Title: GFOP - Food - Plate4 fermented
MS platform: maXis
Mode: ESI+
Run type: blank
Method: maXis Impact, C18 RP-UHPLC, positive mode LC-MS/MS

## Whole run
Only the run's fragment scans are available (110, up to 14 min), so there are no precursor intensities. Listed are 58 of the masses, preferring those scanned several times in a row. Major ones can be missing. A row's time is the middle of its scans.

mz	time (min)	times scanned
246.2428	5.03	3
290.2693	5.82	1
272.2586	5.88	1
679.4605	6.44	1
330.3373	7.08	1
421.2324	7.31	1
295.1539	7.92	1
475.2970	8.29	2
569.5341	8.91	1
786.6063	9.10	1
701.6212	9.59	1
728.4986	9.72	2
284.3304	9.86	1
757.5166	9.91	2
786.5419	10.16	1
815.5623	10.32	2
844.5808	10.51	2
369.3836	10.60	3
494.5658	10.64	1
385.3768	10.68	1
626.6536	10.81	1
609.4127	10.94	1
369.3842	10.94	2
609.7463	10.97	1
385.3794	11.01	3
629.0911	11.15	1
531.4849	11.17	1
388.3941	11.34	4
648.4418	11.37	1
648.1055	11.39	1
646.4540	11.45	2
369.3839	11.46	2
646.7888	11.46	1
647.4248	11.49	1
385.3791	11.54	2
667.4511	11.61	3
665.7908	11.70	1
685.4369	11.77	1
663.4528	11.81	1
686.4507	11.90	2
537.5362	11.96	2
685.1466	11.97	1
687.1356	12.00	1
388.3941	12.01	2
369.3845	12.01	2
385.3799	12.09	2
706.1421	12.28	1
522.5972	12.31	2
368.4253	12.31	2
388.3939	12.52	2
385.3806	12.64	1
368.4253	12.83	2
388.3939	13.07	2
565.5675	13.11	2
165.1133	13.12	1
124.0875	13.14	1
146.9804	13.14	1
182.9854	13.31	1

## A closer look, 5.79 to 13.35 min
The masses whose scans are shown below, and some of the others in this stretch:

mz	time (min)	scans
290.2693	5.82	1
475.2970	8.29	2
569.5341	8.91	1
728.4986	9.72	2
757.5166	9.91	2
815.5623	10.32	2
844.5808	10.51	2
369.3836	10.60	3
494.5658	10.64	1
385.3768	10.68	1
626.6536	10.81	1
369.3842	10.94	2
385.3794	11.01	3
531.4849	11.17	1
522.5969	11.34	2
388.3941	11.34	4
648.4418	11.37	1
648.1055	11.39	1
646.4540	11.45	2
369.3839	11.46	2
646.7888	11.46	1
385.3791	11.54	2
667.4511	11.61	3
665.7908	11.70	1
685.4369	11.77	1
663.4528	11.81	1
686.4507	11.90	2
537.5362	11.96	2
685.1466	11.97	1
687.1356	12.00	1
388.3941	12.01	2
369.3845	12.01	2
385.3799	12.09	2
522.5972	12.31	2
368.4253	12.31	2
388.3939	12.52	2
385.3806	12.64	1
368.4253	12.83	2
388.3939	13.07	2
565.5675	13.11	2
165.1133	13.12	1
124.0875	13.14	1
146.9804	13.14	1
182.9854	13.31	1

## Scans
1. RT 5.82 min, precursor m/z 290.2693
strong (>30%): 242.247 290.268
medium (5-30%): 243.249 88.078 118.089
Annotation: Best ion formula, uncertain: C16H36NO3+. Another ion of the same compound would help confirm this.
Peak assignments:
  m/z 242.247 C15H32NO+ (loss of CH4O2)
  m/z 290.268 C16H36NO3+ precursor

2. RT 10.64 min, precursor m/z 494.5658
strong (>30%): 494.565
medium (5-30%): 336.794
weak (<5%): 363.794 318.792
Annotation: Best ion formula, uncertain: C34H72N+.

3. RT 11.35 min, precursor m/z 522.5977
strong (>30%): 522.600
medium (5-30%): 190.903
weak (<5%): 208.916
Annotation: The ion is C36H76N+. This scan alone may not settle the call.

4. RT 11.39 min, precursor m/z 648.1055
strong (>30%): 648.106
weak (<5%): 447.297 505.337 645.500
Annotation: Reads as inorganic or metal-containing ion. This scan alone may not settle the call.

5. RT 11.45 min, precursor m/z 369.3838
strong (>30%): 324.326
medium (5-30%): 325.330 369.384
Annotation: [M+H]+ of C23H48N2O; a weak lead is Stearamidopropyl dimethylamine, CCCCCCCCCCCCCCCCCC(=O)NCCCN(C)C or something close to it.
Peak assignments:
  m/z 324.326 C21H42NO+ (loss of C2H7N)
  m/z 369.384 C23H49N2O+ precursor
Chance of each structure for C23H48N2O [M+H]+:
  Stearamidopropyl dimethylamine, CCCCCCCCCCCCCCCCCC(=O)NCCCN(C)C, p=48%
  other, p=52%

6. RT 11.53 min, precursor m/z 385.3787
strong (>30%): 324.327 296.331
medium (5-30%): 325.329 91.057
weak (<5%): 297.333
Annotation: Best ion formula, uncertain: C23H49N2O2+.
Peak assignments:
  m/z 296.331 C20H42N+ (loss of C3H7NO2)
  m/z 324.327 C21H42NO+ (loss of C2H7NO)
Chance of each structure for C23H48N2O2 [M+H]+:
  N,N-dimethyl-3-(octadecanoylamino)propan-1-amine oxide, CCCCCCCCCCCCCCCCCC(=O)NCCC[N+](C)(C)[O-], p=30%
  other, p=70%

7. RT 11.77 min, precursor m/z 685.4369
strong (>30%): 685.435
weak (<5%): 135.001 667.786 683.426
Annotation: The ion is C42H63NaO4P+. Another ion of the same compound would help confirm this.

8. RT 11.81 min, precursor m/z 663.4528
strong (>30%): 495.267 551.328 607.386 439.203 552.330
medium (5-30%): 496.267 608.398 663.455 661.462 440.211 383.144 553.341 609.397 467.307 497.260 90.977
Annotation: Putatively Tris(2,4-di-tert-butylphenyl)phosphate (C42H63O4P, [M+H]+): CC(C)(C)c1ccc(OP(=O)(Oc2ccc(C(C)(C)C)cc2C(C)(C)C)Oc2ccc(C(C)(C)C)cc2C(C)(C)C)c(C(C)(C)C)c1.
Peak assignments:
  m/z 439.203 C26H32O4P+
  m/z 495.267 C30H40O4P+
  m/z 551.328 C34H48O4P+
  m/z 608.398 C38H57O4P+•
  m/z 663.455 C42H64O4P+ precursor

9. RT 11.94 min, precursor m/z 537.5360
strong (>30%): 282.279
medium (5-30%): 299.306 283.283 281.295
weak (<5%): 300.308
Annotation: [M+H]+ of C34H68N2O2; a weak lead is N-[2-(hexadecanoylamino)ethyl]hexadecanamide, CCCCCCCCCCCCCCCC(=O)NCCNC(=O)CCCCCCCCCCCCCCC or something close to it. Likely class: Fatty Acyls.
Peak assignments:
  m/z 281.295 C18H37N2+
  m/z 282.279 C18H36NO+
  m/z 299.306 C18H39N2O+

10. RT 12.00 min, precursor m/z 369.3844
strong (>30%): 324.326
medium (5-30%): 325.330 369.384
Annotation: [M+H]+ of C23H48N2O; a weak lead is Stearamidopropyl dimethylamine, CCCCCCCCCCCCCCCCCC(=O)NCCCN(C)C or something close to it.
Peak assignments:
  m/z 324.326 C21H42NO+ (loss of C2H7N)
  m/z 369.384 C23H49N2O+ precursor
Chance of each structure for C23H48N2O [M+H]+:
  Stearamidopropyl dimethylamine, CCCCCCCCCCCCCCCCCC(=O)NCCCN(C)C, p=48%
  other, p=52%

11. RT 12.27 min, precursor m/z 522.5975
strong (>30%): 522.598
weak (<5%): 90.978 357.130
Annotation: Best ion formula, uncertain: C36H76N+. This scan alone may not settle the call.

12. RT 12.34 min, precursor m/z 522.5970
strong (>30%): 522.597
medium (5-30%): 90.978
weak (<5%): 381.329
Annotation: Best ion formula, uncertain: C36H76N+.

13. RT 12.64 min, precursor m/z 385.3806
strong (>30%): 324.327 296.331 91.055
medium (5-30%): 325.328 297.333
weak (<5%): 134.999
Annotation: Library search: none. Ranked ion formulas (unconfirmed): C23H49N2O2+ 0.14. Fragments with one fitting formula: 91.055 C7H7+. Commonly read as 91.055 (benzyl or tropylium), though other structures fit.

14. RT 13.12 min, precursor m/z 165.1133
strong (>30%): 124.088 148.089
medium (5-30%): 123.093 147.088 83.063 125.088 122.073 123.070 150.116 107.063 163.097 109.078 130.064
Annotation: The ion is C8H13N4+. This scan alone may not settle the call.
Peak assignments:
  m/z 124.088 C6H10N3+ (loss of C2H3N)

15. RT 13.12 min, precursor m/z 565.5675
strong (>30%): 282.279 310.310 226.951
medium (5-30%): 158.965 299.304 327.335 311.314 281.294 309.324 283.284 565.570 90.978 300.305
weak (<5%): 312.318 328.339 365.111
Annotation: Best ion formula, uncertain: C36H73N2O2+. The call may need more than this one scan.
Peak assignments:
  m/z 281.294 C18H37N2+
  m/z 282.279 C18H36NO+
  m/z 310.310 C20H40NO+
  m/z 565.570 C36H73N2O2+ precursor
Chance of each structure for C36H72N2O2 [M+H]+:
  N-[2-(hexadecanoylamino)ethyl]octadecanamide, CCCCCCCCCCCCCCCCCC(=O)NCCNC(=O)CCCCCCCCCCCCCCC, p=11%
  CCCCCCCCCCCCCCCC(=O)NCCN(CC)C(=O)CCCCCCCCCCCCCCC (in silico), p=5%
  other, p=84%

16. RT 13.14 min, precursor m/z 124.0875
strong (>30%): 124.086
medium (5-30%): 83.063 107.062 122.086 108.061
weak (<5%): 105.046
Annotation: Best ion formula, uncertain: C6H10N3+.

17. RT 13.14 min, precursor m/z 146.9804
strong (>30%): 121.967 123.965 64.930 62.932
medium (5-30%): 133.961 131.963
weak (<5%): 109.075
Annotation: Reads as inorganic or metal-containing ion.

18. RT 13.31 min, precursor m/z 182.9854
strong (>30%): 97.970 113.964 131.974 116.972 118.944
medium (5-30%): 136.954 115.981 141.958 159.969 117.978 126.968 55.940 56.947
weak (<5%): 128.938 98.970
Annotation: Reads as inorganic or metal-containing ion.

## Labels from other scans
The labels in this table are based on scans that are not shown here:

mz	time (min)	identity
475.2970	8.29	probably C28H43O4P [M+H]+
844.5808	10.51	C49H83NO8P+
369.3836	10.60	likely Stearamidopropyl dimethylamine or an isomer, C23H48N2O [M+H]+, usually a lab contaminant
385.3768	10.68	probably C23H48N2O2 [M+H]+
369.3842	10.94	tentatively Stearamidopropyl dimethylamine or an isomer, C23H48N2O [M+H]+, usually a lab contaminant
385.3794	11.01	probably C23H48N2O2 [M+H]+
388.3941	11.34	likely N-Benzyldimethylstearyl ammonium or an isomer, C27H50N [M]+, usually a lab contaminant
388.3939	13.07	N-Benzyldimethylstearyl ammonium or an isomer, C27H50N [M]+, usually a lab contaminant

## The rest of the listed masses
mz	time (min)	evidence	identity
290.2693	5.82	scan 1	tentatively C16H36NO3+
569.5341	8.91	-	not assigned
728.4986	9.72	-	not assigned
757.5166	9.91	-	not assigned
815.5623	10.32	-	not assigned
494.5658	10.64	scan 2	tentatively C34H72N+
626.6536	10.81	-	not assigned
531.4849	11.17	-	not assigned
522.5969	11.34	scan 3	probably C36H76N+
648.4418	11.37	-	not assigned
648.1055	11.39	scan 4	probably an inorganic or metal-containing ion
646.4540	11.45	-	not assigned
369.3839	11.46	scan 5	tentatively Stearamidopropyl dimethylamine or an isomer, C23H48N2O [M+H]+, usually a lab contaminant
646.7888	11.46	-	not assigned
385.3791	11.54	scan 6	tentatively C23H49N2O2+
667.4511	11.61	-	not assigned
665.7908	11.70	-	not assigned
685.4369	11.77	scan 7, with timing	probably [M+Na]+ of the molecule that gives 663.4528 (putatively Tris(2,4-di-tert-butylphenyl)phosphate), usually a lab contaminant
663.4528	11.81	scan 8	putatively Tris(2,4-di-tert-butylphenyl)phosphate, C42H63O4P [M+H]+, usually a lab contaminant
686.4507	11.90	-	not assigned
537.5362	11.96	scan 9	tentatively N-[2-(hexadecanoylamino)ethyl]hexadecanamide or an isomer, C34H68N2O2 [M+H]+, usually a lab contaminant
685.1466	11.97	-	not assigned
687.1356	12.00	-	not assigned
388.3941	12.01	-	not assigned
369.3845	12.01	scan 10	tentatively Stearamidopropyl dimethylamine or an isomer, C23H48N2O [M+H]+, usually a lab contaminant
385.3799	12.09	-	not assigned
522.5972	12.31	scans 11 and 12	tentatively C36H76N+
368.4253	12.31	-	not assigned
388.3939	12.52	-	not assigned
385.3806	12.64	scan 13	not assigned
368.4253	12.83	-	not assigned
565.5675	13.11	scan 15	tentatively C36H73N2O2+
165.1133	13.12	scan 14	probably C8H13N4+
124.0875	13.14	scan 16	tentatively C6H10N3+
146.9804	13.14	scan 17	probably an inorganic or metal-containing ion
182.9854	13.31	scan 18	probably an inorganic or metal-containing ion

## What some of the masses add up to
- At 11.81 min, 2 masses probably come from one molecule, putatively Tris(2,4-di-tert-butylphenyl)phosphate (C42H63O4P), usually a lab contaminant: 663.4528 [M+H]+ and 685.4369 [M+Na]+.